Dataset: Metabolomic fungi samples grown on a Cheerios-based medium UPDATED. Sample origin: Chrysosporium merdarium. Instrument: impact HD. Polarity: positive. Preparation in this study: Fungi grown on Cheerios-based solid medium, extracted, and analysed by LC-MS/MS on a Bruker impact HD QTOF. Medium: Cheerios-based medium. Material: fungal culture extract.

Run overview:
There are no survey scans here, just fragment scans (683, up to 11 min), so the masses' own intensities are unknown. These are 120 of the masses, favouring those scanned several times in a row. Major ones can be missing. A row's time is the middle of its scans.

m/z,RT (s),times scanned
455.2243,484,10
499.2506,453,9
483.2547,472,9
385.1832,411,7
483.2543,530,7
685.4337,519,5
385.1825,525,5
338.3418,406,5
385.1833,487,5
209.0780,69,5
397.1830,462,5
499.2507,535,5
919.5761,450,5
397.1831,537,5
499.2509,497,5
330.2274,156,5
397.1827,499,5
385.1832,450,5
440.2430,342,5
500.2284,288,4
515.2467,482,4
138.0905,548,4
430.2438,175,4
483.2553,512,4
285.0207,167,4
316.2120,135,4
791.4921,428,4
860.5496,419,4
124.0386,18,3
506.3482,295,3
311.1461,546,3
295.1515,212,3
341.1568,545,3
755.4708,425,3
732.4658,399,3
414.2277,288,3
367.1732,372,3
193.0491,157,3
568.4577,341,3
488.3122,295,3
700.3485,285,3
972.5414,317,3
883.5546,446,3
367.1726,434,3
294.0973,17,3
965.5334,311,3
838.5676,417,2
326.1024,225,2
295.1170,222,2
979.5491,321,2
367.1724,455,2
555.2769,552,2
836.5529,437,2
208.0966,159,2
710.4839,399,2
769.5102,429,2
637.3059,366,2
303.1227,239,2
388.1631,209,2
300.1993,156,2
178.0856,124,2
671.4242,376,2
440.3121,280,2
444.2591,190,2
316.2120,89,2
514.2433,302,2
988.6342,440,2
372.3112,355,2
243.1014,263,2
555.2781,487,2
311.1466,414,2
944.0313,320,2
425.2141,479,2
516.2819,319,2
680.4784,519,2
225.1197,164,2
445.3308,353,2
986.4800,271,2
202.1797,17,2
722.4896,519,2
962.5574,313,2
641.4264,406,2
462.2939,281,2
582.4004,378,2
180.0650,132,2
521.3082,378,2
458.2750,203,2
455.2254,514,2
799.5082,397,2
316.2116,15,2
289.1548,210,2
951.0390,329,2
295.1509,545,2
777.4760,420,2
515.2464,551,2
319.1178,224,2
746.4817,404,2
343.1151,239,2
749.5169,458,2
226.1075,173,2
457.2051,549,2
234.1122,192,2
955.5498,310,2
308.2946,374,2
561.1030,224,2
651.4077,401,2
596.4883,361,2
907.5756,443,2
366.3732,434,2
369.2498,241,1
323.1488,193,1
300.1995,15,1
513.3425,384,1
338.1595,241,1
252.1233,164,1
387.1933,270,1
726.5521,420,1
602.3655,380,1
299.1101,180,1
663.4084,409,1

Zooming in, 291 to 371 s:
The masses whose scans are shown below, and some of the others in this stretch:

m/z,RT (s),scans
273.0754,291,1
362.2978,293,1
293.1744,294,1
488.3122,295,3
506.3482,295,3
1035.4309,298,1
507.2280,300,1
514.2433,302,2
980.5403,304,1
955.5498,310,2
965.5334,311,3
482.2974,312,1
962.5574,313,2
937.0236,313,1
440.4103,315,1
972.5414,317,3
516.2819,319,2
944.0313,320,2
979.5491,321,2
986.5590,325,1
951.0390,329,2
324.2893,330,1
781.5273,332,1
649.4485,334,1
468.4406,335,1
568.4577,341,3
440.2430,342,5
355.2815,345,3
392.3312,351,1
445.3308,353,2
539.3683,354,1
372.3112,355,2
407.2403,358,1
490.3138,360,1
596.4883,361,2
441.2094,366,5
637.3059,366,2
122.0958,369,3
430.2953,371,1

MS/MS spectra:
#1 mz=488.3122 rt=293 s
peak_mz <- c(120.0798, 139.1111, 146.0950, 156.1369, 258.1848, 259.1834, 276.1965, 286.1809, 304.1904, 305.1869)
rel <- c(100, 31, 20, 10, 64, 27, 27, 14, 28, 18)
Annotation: Tentatively Beauveriolide III, CCCCC(C)C1CC(O)=NC(Cc2ccccc2)C(O)=NC(C)C(O)=NC(C(C)CC)C(=O)O1 or a related isomer (C27H41N3O5, [M+H]+). Estimated probability 0.51.
Possible structures for C27H41N3O5 [M+H]+ (probability):
  Beauveriolide III, CCCCC(C)C1CC(O)=NC(Cc2ccccc2)C(O)=NC(C)C(O)=NC(C(C)CC)C(=O)O1: 0.23
  Beauverolide I, CCCCC(C)C1CC(=O)NC(Cc2ccccc2)C(=O)NC(C)C(=O)NC(CC(C)C)C(=O)O1: 0.13
  none of these: 0.64
Assigned peaks:
  120.0798 = C8H10N+
  139.1111 = C9H15O+
  146.0950 = C10H12N+
  156.1369 = C9H18NO+
  258.1848 = C17H24NO+
  304.1904 = C18H26NO3+ loss of C9H16N2O2

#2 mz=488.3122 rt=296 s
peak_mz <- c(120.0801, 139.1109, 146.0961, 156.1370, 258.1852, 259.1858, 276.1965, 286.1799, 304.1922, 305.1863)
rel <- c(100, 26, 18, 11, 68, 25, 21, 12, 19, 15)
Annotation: Tentatively Beauveriolide III, CCCCC(C)C1CC(O)=NC(Cc2ccccc2)C(O)=NC(C)C(O)=NC(C(C)CC)C(=O)O1 or a related isomer (C27H41N3O5, [M+H]+). Estimated probability 0.51.
Possible structures for C27H41N3O5 [M+H]+ (probability):
  Beauveriolide III, CCCCC(C)C1CC(O)=NC(Cc2ccccc2)C(O)=NC(C)C(O)=NC(C(C)CC)C(=O)O1: 0.23
  Beauverolide I, CCCCC(C)C1CC(=O)NC(Cc2ccccc2)C(=O)NC(C)C(=O)NC(CC(C)C)C(=O)O1: 0.13
  none of these: 0.64
Assigned peaks:
  120.0801 = C8H10N+
  139.1109 = C9H15O+
  146.0961 = C10H12N+
  156.1370 = C9H18NO+
  258.1852 = C17H24NO+
  286.1799 = C18H24NO2+

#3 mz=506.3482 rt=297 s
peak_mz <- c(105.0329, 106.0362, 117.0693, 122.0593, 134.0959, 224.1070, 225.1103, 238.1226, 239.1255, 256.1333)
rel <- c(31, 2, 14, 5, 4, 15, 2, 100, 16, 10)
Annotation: Tentative composition C29H48NO6+. A better scan would help confirm this. Estimated probability 0.82.
Assigned peaks:
  105.0329 = C7H5O+
  117.0693 = C9H9+
  122.0593 = C7H8NO+
  134.0959 = C9H12N+
  224.1070 = C15H14NO+
  238.1226 = C16H16NO+
  256.1333 = C16H18NO2+

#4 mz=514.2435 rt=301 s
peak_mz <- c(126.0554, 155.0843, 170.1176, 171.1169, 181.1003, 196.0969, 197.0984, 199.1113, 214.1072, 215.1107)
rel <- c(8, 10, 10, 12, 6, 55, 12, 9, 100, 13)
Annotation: Fragments with one fitting formula: 171.1169 C13H15+, 170.1176 C9H16NO2+, 155.0843 C12H11+.

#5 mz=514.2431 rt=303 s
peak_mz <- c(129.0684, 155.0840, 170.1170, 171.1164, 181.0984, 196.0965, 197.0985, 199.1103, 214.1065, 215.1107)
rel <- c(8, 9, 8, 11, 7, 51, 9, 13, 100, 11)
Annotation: Tentative composition C28H36NO8+. This ion alone may not settle the call. Estimated probability 0.57.
Assigned peaks:
  129.0684 = C10H9+
  155.0840 = C12H11+
  170.1170 = C9H16NO2+
  171.1164 = C13H15+
  196.0965 = C10H14NO3+
  199.1103 = C14H15O+
  214.1065 = C10H16NO4+

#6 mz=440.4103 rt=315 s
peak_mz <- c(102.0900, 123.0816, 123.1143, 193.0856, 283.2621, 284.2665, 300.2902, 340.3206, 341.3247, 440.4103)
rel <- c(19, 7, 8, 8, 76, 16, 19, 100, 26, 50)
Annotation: Tentative composition C27H54NO3+. A better scan would help confirm this. Estimated probability 0.81.
Assigned peaks:
  102.0900 = C5H12NO+
  283.2621 = C18H35O2+ loss of C9H19NO
  340.3206 = C21H42NO2+ loss of C6H12O
  440.4103 = precursor

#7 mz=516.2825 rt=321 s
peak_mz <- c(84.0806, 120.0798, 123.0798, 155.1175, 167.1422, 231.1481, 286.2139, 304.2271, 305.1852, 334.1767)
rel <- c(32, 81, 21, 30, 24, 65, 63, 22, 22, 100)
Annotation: Fragments with one fitting formula: 167.1422 C11H19O+, 155.1175 C8H15N2O+, 120.0798 C8H10N+, 84.0806 C5H10N+.

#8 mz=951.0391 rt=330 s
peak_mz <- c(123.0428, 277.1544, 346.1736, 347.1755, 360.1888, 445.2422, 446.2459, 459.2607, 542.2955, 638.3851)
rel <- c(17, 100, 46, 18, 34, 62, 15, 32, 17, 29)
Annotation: No annotation.

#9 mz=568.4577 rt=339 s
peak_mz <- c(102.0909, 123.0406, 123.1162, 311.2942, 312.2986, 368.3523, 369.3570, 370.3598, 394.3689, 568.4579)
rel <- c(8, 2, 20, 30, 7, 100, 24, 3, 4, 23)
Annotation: Likely formula C33H61NO6 ([M+H]+, ion C33H62NO6+). Estimated probability 0.84.
Possible structures for C33H61NO6 [M+H]+ (probability):
  CCCCCCCCCCCCCCCCCC(=O)OCCN1C(C)(C)CC(OC(=O)CCC(=O)O)CC1(C)C (in silico): 0.21
  none of these: 0.79
Assigned peaks:
  102.0909 = C5H12NO+
  123.1162 = C9H15+
  311.2942 = C20H39O2+
  368.3523 = C23H46NO2+
  568.4579 = precursor

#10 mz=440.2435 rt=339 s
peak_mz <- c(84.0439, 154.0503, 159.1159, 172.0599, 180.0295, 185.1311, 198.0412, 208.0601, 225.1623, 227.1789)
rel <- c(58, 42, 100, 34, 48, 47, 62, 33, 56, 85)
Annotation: Tentative composition C26H34NO5+. Estimated probability 0.78.
Assigned peaks:
  84.0439 = C4H6NO+
  159.1159 = C12H15+
  172.0599 = C7H10NO4+
  185.1311 = C14H17+
  208.0601 = C10H10NO4+
  225.1623 = C17H21+
  227.1789 = C17H23+

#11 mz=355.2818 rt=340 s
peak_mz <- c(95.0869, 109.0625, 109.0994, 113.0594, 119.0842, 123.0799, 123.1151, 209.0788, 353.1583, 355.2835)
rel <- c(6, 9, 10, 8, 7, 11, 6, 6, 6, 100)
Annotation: Fragments with one fitting formula: 113.0594 C6H9O2+.

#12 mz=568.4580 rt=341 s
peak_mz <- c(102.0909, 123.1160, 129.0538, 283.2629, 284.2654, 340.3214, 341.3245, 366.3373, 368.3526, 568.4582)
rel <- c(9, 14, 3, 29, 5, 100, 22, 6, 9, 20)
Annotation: Tentative composition C33H62NO6+. A better scan would help confirm this.

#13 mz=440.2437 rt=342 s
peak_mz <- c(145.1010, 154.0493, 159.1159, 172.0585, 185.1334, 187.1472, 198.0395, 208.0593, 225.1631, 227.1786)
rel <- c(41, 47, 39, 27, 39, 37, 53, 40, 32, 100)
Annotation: Tentative composition C26H34NO5+. Estimated probability 0.78.
Assigned peaks:
  145.1010 = C11H13+
  154.0493 = C7H8NO3+
  159.1159 = C12H15+
  187.1472 = C14H19+
  198.0395 = C8H8NO5+
  208.0593 = C10H10NO4+
  225.1631 = C17H21+
  227.1786 = C17H23+

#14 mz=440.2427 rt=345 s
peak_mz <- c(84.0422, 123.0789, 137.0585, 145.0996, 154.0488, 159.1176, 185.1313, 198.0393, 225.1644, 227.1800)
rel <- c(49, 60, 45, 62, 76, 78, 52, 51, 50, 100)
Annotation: Not annotated.

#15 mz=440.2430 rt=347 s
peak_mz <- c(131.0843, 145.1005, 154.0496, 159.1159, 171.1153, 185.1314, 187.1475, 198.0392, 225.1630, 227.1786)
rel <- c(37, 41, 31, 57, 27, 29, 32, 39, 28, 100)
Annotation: Tentative composition C26H34NO5+. Estimated probability 0.78.
Assigned peaks:
  131.0843 = C10H11+
  145.1005 = C11H13+
  154.0496 = C7H8NO3+
  159.1159 = C12H15+
  171.1153 = C13H15+
  185.1314 = C14H17+
  187.1475 = C14H19+
  198.0392 = C8H8NO5+
  225.1630 = C17H21+
  227.1786 = C17H23+

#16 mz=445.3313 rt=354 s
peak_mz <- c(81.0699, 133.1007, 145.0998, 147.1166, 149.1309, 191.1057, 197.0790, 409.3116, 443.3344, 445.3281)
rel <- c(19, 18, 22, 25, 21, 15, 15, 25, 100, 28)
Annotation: Likely formula C28H44O4 ([M+H]+, ion C28H45O4+). Estimated probability 0.83.
Assigned peaks:
  81.0699 = C6H9+
  133.1007 = C10H13+
  145.0998 = C11H13+
  147.1166 = C11H15+
  149.1309 = C11H17+
  191.1057 = C12H15O2+
  197.0790 = C10H13O4+
  445.3281 = precursor

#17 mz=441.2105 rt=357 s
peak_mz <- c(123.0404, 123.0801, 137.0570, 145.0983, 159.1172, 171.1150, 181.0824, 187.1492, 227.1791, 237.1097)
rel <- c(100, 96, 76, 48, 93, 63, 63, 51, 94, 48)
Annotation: Tentative composition C22H33O9+. A better scan would help confirm this.

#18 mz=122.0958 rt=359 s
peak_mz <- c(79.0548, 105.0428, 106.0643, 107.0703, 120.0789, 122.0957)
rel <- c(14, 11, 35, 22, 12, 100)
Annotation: Likely formula C8H11N ([M+H]+, ion C8H12N+). A better scan would help confirm this. Estimated probability 0.70.
Possible structures for C8H11N [M+H]+ (probability):
  2,4,6-Trimethylpyridine, Cc1cc(C)nc(C)c1: 0.15
  3,5-Xylidine, Cc1cc(C)cc(N)c1: 0.03
  none of these: 0.82
Assigned peaks:
  79.0548 = C6H7+ loss of C2H5N
  106.0643 = C7H8N+ loss of CH4
  122.0957 = precursor

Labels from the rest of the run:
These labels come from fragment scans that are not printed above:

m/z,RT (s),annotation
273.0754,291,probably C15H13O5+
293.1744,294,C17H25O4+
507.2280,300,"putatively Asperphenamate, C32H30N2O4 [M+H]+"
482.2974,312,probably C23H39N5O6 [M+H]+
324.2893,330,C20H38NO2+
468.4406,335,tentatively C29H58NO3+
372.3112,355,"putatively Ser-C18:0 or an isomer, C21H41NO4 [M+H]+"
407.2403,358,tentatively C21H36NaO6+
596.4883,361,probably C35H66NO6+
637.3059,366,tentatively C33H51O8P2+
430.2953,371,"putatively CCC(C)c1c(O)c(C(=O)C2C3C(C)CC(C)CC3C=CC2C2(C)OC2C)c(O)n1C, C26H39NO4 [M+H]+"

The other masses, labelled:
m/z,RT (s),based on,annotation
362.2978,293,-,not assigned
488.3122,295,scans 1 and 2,"tentatively Beauveriolide III or an isomer, C27H41N3O5 [M+H]+"
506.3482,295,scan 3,tentatively C29H48NO6+
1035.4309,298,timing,probably [2M+Na]+ of the molecule that gives 507.2280 (putatively Asperphenamate)
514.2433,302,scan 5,tentatively C28H36NO8+
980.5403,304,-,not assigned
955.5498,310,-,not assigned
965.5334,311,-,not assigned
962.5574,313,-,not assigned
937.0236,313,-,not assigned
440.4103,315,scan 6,tentatively C27H54NO3+
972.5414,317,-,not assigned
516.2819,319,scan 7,not assigned
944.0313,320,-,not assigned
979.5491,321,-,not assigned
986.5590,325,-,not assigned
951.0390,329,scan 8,not assigned
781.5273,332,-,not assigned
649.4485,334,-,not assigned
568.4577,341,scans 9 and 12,probably C33H61NO6 [M+H]+
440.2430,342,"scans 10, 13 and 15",tentatively C26H34NO5+
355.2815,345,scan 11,not assigned
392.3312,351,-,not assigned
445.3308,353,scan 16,probably C28H44O4 [M+H]+
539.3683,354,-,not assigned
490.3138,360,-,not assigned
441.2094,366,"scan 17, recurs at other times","tentatively C22H33O9+ (perhaps background, or a peak's tail)"
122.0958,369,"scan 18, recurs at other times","probably C8H11N [M+H]+ (perhaps background, or a peak's tail)"

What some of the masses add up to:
- At 300 s, 2 masses probably come from one molecule, putatively Asperphenamate (C32H30N2O4): 507.2280 [M+H]+ and 1035.4309 [2M+Na]+.